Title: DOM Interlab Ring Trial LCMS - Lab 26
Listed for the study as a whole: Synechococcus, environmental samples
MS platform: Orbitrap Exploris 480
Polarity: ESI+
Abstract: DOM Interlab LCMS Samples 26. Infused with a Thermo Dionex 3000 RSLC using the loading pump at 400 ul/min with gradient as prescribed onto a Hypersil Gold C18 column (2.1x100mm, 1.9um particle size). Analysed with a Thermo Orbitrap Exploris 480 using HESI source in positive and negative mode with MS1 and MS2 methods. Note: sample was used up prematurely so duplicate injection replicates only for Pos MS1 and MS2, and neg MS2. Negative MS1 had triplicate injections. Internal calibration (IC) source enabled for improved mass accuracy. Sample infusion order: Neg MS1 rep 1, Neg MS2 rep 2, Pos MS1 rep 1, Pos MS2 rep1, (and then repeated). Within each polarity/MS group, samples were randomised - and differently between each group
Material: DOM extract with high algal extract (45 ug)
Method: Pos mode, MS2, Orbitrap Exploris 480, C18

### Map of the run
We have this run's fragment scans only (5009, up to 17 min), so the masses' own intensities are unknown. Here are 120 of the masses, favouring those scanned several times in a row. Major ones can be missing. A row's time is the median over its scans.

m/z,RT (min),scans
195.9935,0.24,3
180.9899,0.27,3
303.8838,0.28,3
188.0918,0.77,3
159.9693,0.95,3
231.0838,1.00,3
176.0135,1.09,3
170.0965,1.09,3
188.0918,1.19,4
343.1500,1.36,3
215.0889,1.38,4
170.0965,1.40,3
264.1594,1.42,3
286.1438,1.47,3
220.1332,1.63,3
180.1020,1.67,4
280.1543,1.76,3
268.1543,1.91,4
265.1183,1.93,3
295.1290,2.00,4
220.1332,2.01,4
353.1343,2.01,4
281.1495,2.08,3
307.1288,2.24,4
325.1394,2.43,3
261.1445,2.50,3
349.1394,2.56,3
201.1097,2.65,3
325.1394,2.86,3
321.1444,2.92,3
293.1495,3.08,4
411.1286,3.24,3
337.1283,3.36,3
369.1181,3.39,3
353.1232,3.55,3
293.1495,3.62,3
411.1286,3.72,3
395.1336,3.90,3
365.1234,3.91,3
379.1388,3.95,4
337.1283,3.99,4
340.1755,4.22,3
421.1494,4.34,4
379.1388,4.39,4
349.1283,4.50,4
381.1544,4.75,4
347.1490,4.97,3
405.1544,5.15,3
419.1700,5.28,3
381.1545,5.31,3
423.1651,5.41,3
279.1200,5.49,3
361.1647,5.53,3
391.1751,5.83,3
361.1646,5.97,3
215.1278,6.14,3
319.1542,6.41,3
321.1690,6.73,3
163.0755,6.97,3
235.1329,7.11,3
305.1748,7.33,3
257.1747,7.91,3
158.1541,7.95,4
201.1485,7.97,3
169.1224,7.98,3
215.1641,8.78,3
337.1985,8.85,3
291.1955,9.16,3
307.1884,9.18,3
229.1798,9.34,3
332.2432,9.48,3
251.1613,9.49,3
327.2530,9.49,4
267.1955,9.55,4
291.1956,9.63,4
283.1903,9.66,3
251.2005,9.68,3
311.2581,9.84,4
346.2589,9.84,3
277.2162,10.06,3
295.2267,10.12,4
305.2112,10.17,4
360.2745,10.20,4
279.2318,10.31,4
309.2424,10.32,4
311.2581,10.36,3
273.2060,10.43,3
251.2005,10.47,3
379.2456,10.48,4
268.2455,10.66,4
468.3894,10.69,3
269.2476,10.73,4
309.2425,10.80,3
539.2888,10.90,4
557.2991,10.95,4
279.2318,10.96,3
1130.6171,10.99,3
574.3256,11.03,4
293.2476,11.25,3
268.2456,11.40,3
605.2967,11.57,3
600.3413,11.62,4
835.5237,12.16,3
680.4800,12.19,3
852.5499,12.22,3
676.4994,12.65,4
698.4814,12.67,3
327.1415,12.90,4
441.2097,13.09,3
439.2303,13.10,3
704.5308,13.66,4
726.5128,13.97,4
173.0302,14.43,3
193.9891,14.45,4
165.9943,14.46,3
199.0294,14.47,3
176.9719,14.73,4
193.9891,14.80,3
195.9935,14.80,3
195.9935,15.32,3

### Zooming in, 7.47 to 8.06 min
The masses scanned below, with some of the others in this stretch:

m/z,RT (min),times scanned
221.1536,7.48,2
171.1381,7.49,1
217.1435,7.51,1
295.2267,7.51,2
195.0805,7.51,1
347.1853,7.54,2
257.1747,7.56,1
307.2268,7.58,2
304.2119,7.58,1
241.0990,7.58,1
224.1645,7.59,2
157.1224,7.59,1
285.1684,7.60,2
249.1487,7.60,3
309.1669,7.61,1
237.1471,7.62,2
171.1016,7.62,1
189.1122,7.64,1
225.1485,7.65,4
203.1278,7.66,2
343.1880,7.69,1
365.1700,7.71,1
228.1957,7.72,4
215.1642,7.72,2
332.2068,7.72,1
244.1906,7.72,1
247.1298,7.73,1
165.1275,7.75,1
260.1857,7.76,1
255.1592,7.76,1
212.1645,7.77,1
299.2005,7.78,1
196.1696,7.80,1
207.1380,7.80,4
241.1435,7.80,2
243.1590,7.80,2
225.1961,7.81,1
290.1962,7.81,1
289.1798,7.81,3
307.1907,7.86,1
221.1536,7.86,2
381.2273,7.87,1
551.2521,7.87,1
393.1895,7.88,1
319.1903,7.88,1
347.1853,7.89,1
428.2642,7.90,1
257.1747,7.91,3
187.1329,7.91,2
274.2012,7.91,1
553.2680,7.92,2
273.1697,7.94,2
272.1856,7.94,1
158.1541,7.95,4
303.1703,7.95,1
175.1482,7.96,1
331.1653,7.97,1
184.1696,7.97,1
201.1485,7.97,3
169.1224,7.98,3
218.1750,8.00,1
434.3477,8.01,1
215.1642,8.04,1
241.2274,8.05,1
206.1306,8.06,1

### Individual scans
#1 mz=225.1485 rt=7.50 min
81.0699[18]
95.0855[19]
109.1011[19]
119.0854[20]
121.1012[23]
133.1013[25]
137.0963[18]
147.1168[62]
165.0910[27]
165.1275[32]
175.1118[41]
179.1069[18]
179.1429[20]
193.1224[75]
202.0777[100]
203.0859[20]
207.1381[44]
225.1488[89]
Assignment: Ion formula C13H21O3+; adduct and structure open. Estimated probability 1.00.
Annotated peaks: 81.0699: C6H9+ | 95.0855: C7H11+ | 109.1011: C8H13+ | 119.0854: C9H11+ | 133.1013: C10H13+ (C3H8O3 lost) | 137.0963: C9H13O+ (C4H8O2 lost) | 147.1168: C11H15+ (C2H6O3 lost) | 165.0910: C10H13O2+ (C3H8O lost) | 165.1275: C11H17O+ (C2H4O2 lost) | 175.1118: C12H15O+ | 179.1069: C11H15O2+ (C2H6O lost) | 179.1429: C12H19O+ (CH2O2 lost) | 193.1224: C12H17O2+ (CH4O lost) | 207.1381: C13H19O2+ (H2O lost) | 225.1488: C13H21O3+ (precursor)

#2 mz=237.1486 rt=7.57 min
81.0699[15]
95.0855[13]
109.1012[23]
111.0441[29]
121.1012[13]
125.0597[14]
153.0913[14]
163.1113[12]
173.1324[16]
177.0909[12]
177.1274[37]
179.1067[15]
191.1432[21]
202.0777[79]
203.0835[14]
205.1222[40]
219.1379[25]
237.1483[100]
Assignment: Ion C14H21O3+, likely [M+H]+ of C14H20O3; structure open. Estimated probability 0.84.
Annotated peaks: 81.0699: C6H9+ | 95.0855: C7H11+ | 109.1012: C8H13+ | 111.0441: C6H7O2+ | 125.0597: C7H9O2+ | 153.0913: C9H13O2+ (C5H8O lost) | 163.1113: C11H15O+ (C3H6O2 lost) | 173.1324: C13H17+ (CH2O2 + H2O lost) | 177.0909: C11H13O2+ (C3H8O lost) | 177.1274: C12H17O+ (C2H4O2 lost) | 179.1067: C11H15O2+ (C3H6O lost) | 191.1432: C13H19O+ (CH2O2 lost) | 205.1222: C13H17O2+ (CH4O lost) | 219.1379: C14H19O2+ (H2O lost) | 237.1483: C14H21O3+ (precursor)

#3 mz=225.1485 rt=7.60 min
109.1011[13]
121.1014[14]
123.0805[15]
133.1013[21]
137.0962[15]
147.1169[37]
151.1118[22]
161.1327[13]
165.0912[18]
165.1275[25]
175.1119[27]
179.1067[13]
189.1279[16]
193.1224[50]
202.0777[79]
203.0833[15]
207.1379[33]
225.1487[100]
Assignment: Ion formula C13H21O3+; adduct and structure open. Estimated probability 1.00.
Annotated peaks: 109.1011: C8H13+ | 133.1013: C10H13+ (C3H8O3 lost) | 137.0962: C9H13O+ (C4H8O2 lost) | 147.1169: C11H15+ (C2H6O3 lost) | 151.1118: C10H15O+ (C3H6O2 lost) | 161.1327: C12H17+ (CH2O2 + H2O lost) | 165.0912: C10H13O2+ (C3H8O lost) | 165.1275: C11H17O+ (C2H4O2 lost) | 175.1119: C12H15O+ | 179.1067: C11H15O2+ (C2H6O lost) | 189.1279: C13H17O+ (2 H2O lost) | 193.1224: C12H17O2+ (CH4O lost) | 207.1379: C13H19O2+ (H2O lost) | 225.1487: C13H21O3+ (precursor)

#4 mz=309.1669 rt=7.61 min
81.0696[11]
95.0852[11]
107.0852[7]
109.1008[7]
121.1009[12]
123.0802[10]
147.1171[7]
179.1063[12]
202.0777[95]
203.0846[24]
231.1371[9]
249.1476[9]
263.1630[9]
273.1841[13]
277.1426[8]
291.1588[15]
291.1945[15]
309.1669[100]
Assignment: Tentative composition C15H26NaO5+. The call may need more than this one scan.

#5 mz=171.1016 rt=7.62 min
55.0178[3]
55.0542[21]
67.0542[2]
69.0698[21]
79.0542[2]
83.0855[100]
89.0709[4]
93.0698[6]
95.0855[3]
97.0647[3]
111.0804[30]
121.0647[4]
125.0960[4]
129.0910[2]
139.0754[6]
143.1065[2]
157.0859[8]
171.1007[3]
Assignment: Ion formula C9H15O3+; adduct and structure open. Estimated probability 1.00.
Annotated peaks: 55.0542: C4H7+ | 69.0698: C5H9+ | 83.0855: C6H11+ (C3H4O3 lost) | 93.0698: C7H9+ (C2H6O3 lost) | 111.0804: C7H11O+ (C2H4O2 lost) | 139.0754: C8H11O2+ (CH4O lost) | 157.0859: C8H13O3+ (CH2 lost) | 171.1007: C9H15O3+ (precursor)

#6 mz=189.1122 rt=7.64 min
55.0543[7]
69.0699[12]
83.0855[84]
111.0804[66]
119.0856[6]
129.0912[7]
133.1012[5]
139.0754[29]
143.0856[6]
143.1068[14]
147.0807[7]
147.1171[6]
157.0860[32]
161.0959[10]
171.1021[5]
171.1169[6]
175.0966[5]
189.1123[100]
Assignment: Ion formula C9H17O4+; adduct and structure open. Estimated probability 1.00.
Annotated peaks: 55.0543: C4H7+ | 69.0699: C5H9+ | 83.0855: C6H11+ | 111.0804: C7H11O+ (C2H6O3 lost) | 129.0912: C7H13O2+ (C2H4O2 lost) | 139.0754: C8H11O2+ | 143.1068: C8H15O2+ (CH2O2 lost) | 157.0860: C8H13O3+ (CH4O lost) | 171.1021: C9H15O3+ (H2O lost) | 175.0966: C8H15O4+ (CH2 lost) | 189.1123: C9H17O4+ (precursor)

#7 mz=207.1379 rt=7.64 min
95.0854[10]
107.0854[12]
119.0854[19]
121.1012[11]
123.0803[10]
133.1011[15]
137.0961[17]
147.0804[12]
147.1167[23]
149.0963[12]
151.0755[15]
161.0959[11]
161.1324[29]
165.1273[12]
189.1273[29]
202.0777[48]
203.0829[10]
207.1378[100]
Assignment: Ion formula C13H19O2+; adduct and structure open. Estimated probability 0.99.
Annotated peaks: 95.0854: C7H11+ | 107.0854: C8H11+ | 119.0854: C9H11+ (C4H8O2 lost) | 133.1011: C10H13+ (C3H6O2 lost) | 137.0961: C9H13O+ (C4H6O lost) | 147.0804: C10H11O+ (C3H8O lost) | 147.1167: C11H15+ (C2H4O2 lost) | 149.0963: C10H13O+ (C3H6O lost) | 151.0755: C9H11O2+ (C4H8 lost) | 161.0959: C11H13O+ (C2H6O lost) | 161.1324: C12H17+ (CH2O2 lost) | 165.1273: C11H17O+ (C2H2O lost) | 189.1273: C13H17O+ (H2O lost) | 207.1378: C13H19O2+ (precursor)

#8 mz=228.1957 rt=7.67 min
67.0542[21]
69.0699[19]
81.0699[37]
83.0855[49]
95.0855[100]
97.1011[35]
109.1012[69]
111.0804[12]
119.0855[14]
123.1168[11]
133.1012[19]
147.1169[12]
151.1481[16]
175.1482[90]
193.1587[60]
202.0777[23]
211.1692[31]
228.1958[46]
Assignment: Ion formula C13H26NO2+; adduct and structure open. Estimated probability 1.00.
Annotated peaks: 67.0542: C5H7+ | 69.0699: C5H9+ | 81.0699: C6H9+ | 83.0855: C6H11+ | 95.0855: C7H11+ | 97.1011: C7H13+ | 109.1012: C8H13+ | 111.0804: C7H11O+ | 119.0855: C9H11+ | 123.1168: C9H15+ | 133.1012: C10H13+ | 147.1169: C11H15+ | 151.1481: C11H19+ (C2H7NO2 lost) | 175.1482: C13H19+ (2 H2O + NH3 lost) | 193.1587: C13H21O+ (H2O + NH3 lost) | 211.1692: C13H23O2+ (NH3 lost) | 228.1958: C13H26NO2+ (precursor)

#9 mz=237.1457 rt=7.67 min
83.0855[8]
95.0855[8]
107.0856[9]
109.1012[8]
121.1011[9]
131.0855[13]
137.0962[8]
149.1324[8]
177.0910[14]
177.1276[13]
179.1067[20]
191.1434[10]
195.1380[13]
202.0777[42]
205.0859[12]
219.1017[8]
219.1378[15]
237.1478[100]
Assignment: By mass alone: 109.1012 C8H13+, 95.0855 C7H11+, 83.0855 C6H11+.

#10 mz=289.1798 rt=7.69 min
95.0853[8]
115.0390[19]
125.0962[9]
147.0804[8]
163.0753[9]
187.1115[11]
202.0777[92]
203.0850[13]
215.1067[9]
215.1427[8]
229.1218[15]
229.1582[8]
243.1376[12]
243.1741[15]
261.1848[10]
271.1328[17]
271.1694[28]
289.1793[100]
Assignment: Ion formula C18H25O3+; adduct and structure open.

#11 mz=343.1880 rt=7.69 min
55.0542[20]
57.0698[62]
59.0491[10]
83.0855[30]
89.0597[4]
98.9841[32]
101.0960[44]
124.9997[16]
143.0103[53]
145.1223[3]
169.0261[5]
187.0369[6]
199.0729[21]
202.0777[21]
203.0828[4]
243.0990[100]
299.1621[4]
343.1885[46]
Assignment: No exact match. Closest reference: Bis(2-butoxyethyl) hydrogen phosphate, CCCCOCCOP(=O)(O)OCCOCCCC ([M+H]+ 299.1618), shifted by +44.0262 (+C2H4O). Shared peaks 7, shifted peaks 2. Formula C14H31O7P, [M+H]+. The scaffold is a hypothesis.
Annotated peaks: 55.0542: C4H7+ | 57.0698: C4H9+ | 59.0491: C3H7O+ | 83.0855: C6H11+ | 98.9841: H4O4P+ | 101.0960: C6H13O+ | 143.0103: C2H8O5P+ | 145.1223: C8H17O2+ | 187.0369: C4H12O6P+ | 199.0729: C6H16O5P+ | 243.0990: C8H20O6P+ | 299.1621: C12H28O6P+ (C2H4O lost) | 343.1885: C14H32O7P+ (precursor)

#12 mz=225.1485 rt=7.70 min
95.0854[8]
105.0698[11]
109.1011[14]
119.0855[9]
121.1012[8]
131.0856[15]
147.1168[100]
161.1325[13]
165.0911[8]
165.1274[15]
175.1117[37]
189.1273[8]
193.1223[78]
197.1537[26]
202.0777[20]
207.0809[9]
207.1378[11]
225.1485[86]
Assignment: Ion formula C13H21O3+; adduct and structure open. Estimated probability 1.00.
Annotated peaks: 95.0854: C7H11+ | 105.0698: C8H9+ | 109.1011: C8H13+ | 119.0855: C9H11+ | 131.0856: C10H11+ | 147.1168: C11H15+ (C2H6O3 lost) | 161.1325: C12H17+ (CH2O2 + H2O lost) | 165.0911: C10H13O2+ (C3H8O lost) | 165.1274: C11H17O+ (C2H4O2 lost) | 175.1117: C12H15O+ | 189.1273: C13H17O+ (2 H2O lost) | 193.1223: C12H17O2+ (CH4O lost) | 197.1537: C12H21O2+ (CO lost) | 207.1378: C13H19O2+ (H2O lost) | 225.1485: C13H21O3+ (precursor)

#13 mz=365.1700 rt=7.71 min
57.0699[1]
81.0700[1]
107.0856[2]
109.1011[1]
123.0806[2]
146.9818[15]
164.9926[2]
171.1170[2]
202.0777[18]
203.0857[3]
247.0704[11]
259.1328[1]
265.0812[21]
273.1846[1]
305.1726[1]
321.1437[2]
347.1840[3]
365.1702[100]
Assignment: Elutes with scan 11, and the two masses fit one molecule, C14H31O7P, as [M+H]+ there and [M+Na]+ here. Likely bis(2-butoxyethyl) 2-hydroxyethyl phosphate, CCCCOCCOP(=O)(OCCO)OCCOCCCC (C14H31O7P, [M+Na]+). Estimated probability 0.71.
Ranked candidates for C14H31O7P [M+Na]+: bis(2-butoxyethyl) 2-hydroxyethyl phosphate, CCCCOCCOP(=O)(OCCO)OCCOCCCC, p=0.71 | none of these, p=0.29
Annotated peaks: 57.0699: C4H9+ | 81.0700: C6H9+ | 107.0856: C8H11+ | 109.1011: C8H13+ | 146.9818: C2H5NaO4P+ | 164.9926: C2H7NaO5P+ | 171.1170: C13H15+ | 247.0704: C8H17NaO5P+ | 265.0812: C8H19NaO6P+ | 321.1437: C12H27NaO6P+ (C2H4O lost) | 365.1702: C14H31NaO7P+ (precursor)

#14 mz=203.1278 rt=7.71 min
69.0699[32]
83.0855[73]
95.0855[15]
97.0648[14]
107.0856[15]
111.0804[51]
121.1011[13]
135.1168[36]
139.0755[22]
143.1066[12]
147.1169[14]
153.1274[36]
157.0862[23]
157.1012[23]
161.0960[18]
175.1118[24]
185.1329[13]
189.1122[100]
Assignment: Ion C10H19O4+, likely [M+H]+ of C10H18O4; structure open. Estimated probability 0.94.
Annotated peaks: 69.0699: C5H9+ | 83.0855: C6H11+ | 95.0855: C7H11+ | 97.0648: C6H9O+ | 107.0856: C8H11+ | 111.0804: C7H11O+ (C3H8O3 lost) | 139.0755: C8H11O2+ | 143.1066: C8H15O2+ (C2H4O2 lost) | 157.0862: C8H13O3+ (C2H6O lost) | 189.1122: C9H17O4+ (CH2 lost)

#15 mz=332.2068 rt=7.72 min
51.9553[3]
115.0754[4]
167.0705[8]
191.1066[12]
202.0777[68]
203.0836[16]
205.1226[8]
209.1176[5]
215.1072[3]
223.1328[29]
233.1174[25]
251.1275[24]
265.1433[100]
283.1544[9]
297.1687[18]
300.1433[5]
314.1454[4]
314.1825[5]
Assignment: Ion C16H30NO6+, likely [M+NH4]+ of C16H26O6; structure open. Estimated probability 0.94.
Annotated peaks: 167.0705: C9H11O3+ | 205.1226: C13H17O2+ | 223.1328: C13H19O3+ | 233.1174: C14H17O3+ | 251.1275: C14H19O4+ | 265.1433: C15H21O4+ | 283.1544: C15H23O5+ | 297.1687: C16H25O5+ (H2O + NH3 lost)

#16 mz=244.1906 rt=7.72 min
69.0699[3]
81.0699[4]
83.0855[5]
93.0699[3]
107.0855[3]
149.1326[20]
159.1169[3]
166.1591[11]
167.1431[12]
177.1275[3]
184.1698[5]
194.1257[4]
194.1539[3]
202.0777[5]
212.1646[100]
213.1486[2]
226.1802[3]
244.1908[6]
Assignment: Ion C13H26NO3+, likely [M+H]+ of C13H25NO3; structure open. Estimated probability 0.99.
Annotated peaks: 83.0855: C6H11+ | 149.1326: C11H17+ | 166.1591: C11H20N+ (C2H6O3 lost) | 167.1431: C11H19O+ (C2H7NO2 lost) | 184.1698: C11H22NO+ (C2H4O2 lost) | 212.1646: C12H22NO2+ (CH4O lost) | 244.1908: C13H26NO3+ (precursor)

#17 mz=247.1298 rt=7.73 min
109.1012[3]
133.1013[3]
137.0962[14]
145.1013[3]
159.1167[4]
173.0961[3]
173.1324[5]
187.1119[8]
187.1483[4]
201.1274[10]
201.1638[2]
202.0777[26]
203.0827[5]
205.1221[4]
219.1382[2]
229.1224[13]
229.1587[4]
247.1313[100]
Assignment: Tentative composition C13H20NaO3+. This ion alone may not settle the call.

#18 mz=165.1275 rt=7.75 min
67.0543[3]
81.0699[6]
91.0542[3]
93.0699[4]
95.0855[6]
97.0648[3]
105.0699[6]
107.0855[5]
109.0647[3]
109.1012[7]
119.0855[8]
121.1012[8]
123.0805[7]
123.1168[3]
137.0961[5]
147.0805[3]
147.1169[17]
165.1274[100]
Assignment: Ion formula C11H17O+; adduct and structure open. Estimated probability 1.00.
Annotated peaks: 67.0543: C5H7+ (C6H10O lost) | 81.0699: C6H9+ (C5H8O lost) | 91.0542: C7H7+ (C4H10O lost) | 93.0699: C7H9+ (C4H8O lost) | 95.0855: C7H11+ (C4H6O lost) | 97.0648: C6H9O+ (C5H8 lost) | 105.0699: C8H9+ (C3H8O lost) | 107.0855: C8H11+ (C3H6O lost) | 109.0647: C7H9O+ (C4H8 lost) | 109.1012: C8H13+ (C3H4O lost) | 119.0855: C9H11+ (C2H6O lost) | 123.1168: C9H15+ (C2H2O lost) | 137.0961: C9H13O+ (C2H4 lost) | 147.1169: C11H15+ (H2O lost) | 165.1274: C11H17O+ (precursor)

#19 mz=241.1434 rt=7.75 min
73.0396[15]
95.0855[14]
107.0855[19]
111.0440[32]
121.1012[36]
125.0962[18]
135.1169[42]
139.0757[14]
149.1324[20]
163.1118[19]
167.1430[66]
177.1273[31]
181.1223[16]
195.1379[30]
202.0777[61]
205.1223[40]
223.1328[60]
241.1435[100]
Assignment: Ion formula C13H21O4+; adduct and structure open. Estimated probability 0.97.
Annotated peaks: 95.0855: C7H11+ | 107.0855: C8H11+ | 111.0440: C6H7O2+ | 125.0962: C8H13O+ | 135.1169: C10H15+ | 139.0757: C8H11O2+ | 149.1324: C11H17+ (C2H4O4 lost) | 163.1118: C11H15O+ (C2H6O3 lost) | 167.1430: C11H19O+ (C2H2O3 lost) | 177.1273: C12H17O+ (CH2O2 + H2O lost) | 181.1223: C11H17O2+ (C2H4O2 lost) | 195.1379: C12H19O2+ (CH2O2 lost) | 205.1223: C13H17O2+ (2 H2O lost) | 223.1328: C13H19O3+ (H2O lost) | 241.1435: C13H21O4+ (precursor)

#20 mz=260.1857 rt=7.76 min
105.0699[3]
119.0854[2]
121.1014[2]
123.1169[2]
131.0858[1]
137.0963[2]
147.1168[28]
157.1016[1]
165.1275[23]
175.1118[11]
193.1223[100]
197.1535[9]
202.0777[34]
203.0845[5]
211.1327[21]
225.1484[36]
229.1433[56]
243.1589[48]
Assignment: Ion formula C13H26NO4+; adduct and structure open. Estimated probability 1.00.
Annotated peaks: 147.1168: C11H15+ | 165.1275: C11H17O+ | 175.1118: C12H15O+ | 193.1223: C12H17O2+ | 197.1535: C12H21O2+ (CH5NO2 lost) | 211.1327: C12H19O3+ | 225.1484: C13H21O3+ (H2O + NH3 lost) | 229.1433: C12H21O4+ (CH5N lost) | 243.1589: C13H23O4+ (NH3 lost)

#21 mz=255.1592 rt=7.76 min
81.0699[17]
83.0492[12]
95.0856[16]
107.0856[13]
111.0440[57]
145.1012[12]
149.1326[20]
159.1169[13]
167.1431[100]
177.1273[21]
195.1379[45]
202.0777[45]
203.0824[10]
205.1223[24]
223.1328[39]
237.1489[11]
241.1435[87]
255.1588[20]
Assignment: Ion formula C14H23O4+; adduct and structure open. Estimated probability 1.00.
Annotated peaks: 81.0699: C6H9+ | 83.0492: C5H7O+ | 95.0856: C7H11+ | 107.0856: C8H11+ | 111.0440: C6H7O2+ | 145.1012: C11H13+ | 149.1326: C11H17+ | 159.1169: C12H15+ | 167.1431: C11H19O+ (C3H4O3 lost) | 177.1273: C12H17O+ (C2H6O3 lost) | 195.1379: C12H19O2+ (C2H4O2 lost) | 205.1223: C13H17O2+ | 223.1328: C13H19O3+ (CH4O lost) | 237.1489: C14H21O3+ (H2O lost) | 241.1435: C13H21O4+ (CH2 lost) | 255.1588: C14H23O4+ (precursor)

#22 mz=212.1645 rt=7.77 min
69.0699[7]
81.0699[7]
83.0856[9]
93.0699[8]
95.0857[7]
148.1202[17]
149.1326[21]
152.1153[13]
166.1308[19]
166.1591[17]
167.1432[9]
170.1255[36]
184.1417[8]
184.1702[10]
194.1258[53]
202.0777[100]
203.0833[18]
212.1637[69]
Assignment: Tentative composition C12H22NO2+.

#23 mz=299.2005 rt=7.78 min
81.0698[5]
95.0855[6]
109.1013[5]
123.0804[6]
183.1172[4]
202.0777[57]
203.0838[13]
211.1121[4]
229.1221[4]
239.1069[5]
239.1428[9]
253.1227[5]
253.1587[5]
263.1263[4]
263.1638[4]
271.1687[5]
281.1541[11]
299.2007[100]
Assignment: Tentative composition C20H27O2+.

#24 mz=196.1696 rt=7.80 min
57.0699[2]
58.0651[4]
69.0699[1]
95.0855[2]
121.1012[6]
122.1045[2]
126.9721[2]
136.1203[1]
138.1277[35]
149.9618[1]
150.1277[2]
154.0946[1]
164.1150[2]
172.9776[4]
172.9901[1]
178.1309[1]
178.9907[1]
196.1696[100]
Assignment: Ion formula C12H22NO+; adduct and structure open. Estimated probability 1.00.
Annotated peaks: 57.0699: C4H9+ | 58.0651: C3H8N+ | 95.0855: C7H11+ | 138.1277: C9H16N+ (C3H6O lost) | 150.1277: C10H16N+ (C2H6O lost) | 196.1696: C12H22NO+ (precursor)

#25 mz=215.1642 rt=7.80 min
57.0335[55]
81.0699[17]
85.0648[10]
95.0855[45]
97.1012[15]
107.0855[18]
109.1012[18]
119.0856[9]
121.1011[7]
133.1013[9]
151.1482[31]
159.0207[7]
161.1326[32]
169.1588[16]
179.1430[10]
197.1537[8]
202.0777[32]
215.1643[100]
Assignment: Ion C12H23O3+, likely [M+H]+ of C12H22O3; structure open. Estimated probability 0.96.
Ranked candidates for C12H22O3 [M+H]+: 10-oxododecanoic acid, CCC(=O)CCCCCCCCC(=O)O, p=0.13 | none of these, p=0.87
Annotated peaks: 57.0335: C3H5O+ | 81.0699: C6H9+ | 85.0648: C5H9O+ | 95.0855: C7H11+ | 97.1012: C7H13+ | 107.0855: C8H11+ | 109.1012: C8H13+ | 119.0856: C9H11+ | 133.1013: C10H13+ | 151.1482: C11H19+ (CH2O2 + H2O lost) | 161.1326: C12H17+ (3 H2O lost) | 169.1588: C11H21O+ (CH2O2 lost) | 179.1430: C12H19O+ (2 H2O lost) | 197.1537: C12H21O2+ (H2O lost) | 215.1643: C12H23O3+ (precursor)

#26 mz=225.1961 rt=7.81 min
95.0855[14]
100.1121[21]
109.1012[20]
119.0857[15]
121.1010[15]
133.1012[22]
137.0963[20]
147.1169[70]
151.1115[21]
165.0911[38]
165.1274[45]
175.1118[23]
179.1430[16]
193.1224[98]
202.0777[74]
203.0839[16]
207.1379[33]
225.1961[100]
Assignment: Tentative composition C13H25N2O+. The call may need more than this one scan. Estimated probability 0.75.
Ranked candidates for C13H24N2O [M+H]+: Dicyclohexylurea, O=C(NC1CCCCC1)NC1CCCCC1, p=0.15 | none of these, p=0.85
Annotated peaks: 95.0855: C7H11+ | 100.1121: C6H14N+ | 109.1012: C8H13+ | 119.0857: C9H11+ | 133.1012: C10H13+ | 137.0963: C9H13O+ (C4H12N2 lost) | 147.1169: C11H15+ | 151.1115: C10H15O+ (C3H10N2 lost) | 165.1274: C11H17O+ (C2H8N2 lost) | 179.1430: C12H19O+ (CH6N2 lost) | 225.1961: C13H25N2O+ (precursor)

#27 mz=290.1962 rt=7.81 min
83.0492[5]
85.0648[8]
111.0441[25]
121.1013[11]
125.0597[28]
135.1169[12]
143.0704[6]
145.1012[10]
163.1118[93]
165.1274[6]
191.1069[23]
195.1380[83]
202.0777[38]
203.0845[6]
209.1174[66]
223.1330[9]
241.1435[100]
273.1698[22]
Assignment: Ion formula C14H28NO5+; adduct and structure open. Estimated probability 1.00.
Annotated peaks: 83.0492: C5H7O+ | 85.0648: C5H9O+ | 111.0441: C6H7O2+ | 125.0597: C7H9O2+ | 135.1169: C10H15+ | 143.0704: C7H11O3+ | 145.1012: C11H13+ | 163.1118: C11H15O+ | 165.1274: C11H17O+ | 191.1069: C12H15O2+ | 195.1380: C12H19O2+ | 209.1174: C12H17O3+ | 223.1330: C13H19O3+ | 241.1435: C13H21O4+ | 273.1698: C14H25O5+ (NH3 lost)

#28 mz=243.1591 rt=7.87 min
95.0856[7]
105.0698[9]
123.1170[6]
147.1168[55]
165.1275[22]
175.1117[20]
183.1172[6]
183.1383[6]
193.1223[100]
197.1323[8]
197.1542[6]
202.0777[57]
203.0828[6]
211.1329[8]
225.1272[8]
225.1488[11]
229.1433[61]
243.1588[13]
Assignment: Ion C13H23O4+, likely [M+H]+ of C13H22O4; structure open. Estimated probability 0.94.
Annotated peaks: 95.0856: C7H11+ | 105.0698: C8H9+ | 123.1170: C9H15+ | 147.1168: C11H15+ | 165.1275: C11H17O+ (C2H6O3 lost) | 175.1117: C12H15O+ | 183.1383: C11H19O2+ (C2H4O2 lost) | 193.1223: C12H17O2+ | 197.1542: C12H21O2+ (CH2O2 lost) | 211.1329: C12H19O3+ (CH4O lost) | 225.1488: C13H21O3+ (H2O lost) | 229.1433: C12H21O4+ (CH2 lost) | 243.1588: C13H23O4+ (precursor)

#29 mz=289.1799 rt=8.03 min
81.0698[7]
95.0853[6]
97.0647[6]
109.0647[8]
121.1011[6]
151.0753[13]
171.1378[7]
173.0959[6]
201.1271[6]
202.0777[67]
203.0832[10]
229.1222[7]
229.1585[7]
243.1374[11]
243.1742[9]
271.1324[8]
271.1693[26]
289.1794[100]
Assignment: Ion formula C18H25O3+; adduct and structure open. Estimated probability 0.99.
Annotated peaks: 81.0698: C6H9+ | 95.0853: C7H11+ | 97.0647: C6H9O+ | 109.0647: C7H9O+ | 151.0753: C9H11O2+ | 171.1378: C10H19O2+ | 173.0959: C12H13O+ | 201.1271: C14H17O+ (C4H8O2 lost) | 229.1222: C15H17O2+ (C3H8O lost) | 229.1585: C16H21O+ (C2H4O2 lost) | 243.1374: C16H19O2+ (C2H6O lost) | 243.1742: C17H23O+ (CH2O2 lost) | 271.1693: C18H23O2+ (H2O lost) | 289.1794: C18H25O3+ (precursor)

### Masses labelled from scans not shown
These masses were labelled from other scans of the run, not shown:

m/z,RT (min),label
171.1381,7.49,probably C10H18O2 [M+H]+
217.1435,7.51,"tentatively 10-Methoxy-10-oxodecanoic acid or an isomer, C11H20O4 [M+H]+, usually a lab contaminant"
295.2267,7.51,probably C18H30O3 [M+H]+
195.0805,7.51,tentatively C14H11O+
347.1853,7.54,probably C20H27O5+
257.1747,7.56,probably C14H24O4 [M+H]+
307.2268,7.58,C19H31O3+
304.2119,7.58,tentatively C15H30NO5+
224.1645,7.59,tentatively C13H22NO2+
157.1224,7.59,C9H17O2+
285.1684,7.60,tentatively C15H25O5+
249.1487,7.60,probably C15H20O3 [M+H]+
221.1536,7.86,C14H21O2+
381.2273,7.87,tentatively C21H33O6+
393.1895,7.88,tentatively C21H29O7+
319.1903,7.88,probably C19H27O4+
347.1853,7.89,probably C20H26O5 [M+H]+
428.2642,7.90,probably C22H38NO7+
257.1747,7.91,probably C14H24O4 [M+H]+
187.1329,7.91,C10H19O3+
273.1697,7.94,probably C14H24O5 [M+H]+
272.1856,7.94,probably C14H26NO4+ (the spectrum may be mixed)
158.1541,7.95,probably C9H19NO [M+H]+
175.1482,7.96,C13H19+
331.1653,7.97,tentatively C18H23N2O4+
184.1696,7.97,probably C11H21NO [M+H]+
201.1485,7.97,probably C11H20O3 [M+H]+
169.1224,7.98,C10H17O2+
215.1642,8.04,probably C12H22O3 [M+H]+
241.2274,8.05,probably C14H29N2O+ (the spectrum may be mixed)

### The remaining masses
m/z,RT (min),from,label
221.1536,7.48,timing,probably [M+H-2H2O]+ of the molecule that gives 257.1747 (C14H24O4)
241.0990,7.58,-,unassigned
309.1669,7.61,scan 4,tentatively C15H26NaO5+
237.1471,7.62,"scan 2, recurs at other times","probably C14H20O3 [M+H]+ (perhaps background, or a peak's tail)"
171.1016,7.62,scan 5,C9H15O3+
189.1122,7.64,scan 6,C9H17O4+
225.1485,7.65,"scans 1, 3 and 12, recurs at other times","C13H21O3+ (perhaps background, or a peak's tail)"
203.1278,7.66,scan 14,probably C10H18O4 [M+H]+
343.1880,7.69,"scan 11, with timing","probably [M+H]+ of the molecule that gives 365.1700 (likely bis(2-butoxyethyl) 2-hydroxyethyl phosphate), usually a lab contaminant"
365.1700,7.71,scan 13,"likely bis(2-butoxyethyl) 2-hydroxyethyl phosphate, C14H31O7P [M+Na]+, usually a lab contaminant"
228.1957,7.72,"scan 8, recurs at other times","C13H26NO2+ (perhaps background, or a peak's tail)"
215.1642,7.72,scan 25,probably C12H22O3 [M+H]+
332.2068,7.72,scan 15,probably C16H26O6 [M+NH4]+
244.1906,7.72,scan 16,probably C13H25NO3 [M+H]+
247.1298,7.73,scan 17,tentatively C13H20NaO3+
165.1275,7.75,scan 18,C11H17O+
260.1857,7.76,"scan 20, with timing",probably [M+NH4]+ of the molecule that gives 243.1590 (C13H22O4)
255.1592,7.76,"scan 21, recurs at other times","C14H23O4+ (perhaps background, or a peak's tail)"
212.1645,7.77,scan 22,tentatively C12H22NO2+
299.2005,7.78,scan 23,tentatively C20H27O2+
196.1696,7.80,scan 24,C12H22NO+
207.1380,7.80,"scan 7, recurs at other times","C13H19O2+ (perhaps background, or a peak's tail)"
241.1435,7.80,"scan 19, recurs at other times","C13H21O4+ (perhaps background, or a peak's tail)"
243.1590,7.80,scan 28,probably C13H22O4 [M+H]+
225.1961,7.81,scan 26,tentatively C13H25N2O+
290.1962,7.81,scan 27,C14H28NO5+
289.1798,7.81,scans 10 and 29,probably C18H25O3+
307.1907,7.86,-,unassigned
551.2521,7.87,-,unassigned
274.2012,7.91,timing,probably [M+NH4]+ of the molecule that gives 257.1747 (C14H24O4)
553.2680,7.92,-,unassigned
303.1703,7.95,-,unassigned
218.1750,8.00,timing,probably [M+NH4]+ of the molecule that gives 201.1485 (C11H20O3)
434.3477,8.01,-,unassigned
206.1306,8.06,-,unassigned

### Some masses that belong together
- At 7.56 min, 2 masses probably come from one molecule, C14H24O4: 257.1747 [M+H]+ and 221.1536 [M+H-2H2O]+.
- At 7.71 min, 2 masses probably come from one molecule, likely bis(2-butoxyethyl) 2-hydroxyethyl phosphate (C14H31O7P), usually a lab contaminant: 365.1700 [M+Na]+ and 343.1880 [M+H]+.
- At 7.80 min, 2 masses probably come from one molecule, C13H22O4: 243.1590 [M+H]+ and 260.1857 [M+NH4]+.
- At 7.91 min, 2 masses probably come from one molecule, C14H24O4: 257.1747 [M+H]+ and 274.2012 [M+NH4]+.
- At 7.97 min, 2 masses probably come from one molecule, C11H20O3: 201.1485 [M+H]+ and 218.1750 [M+NH4]+.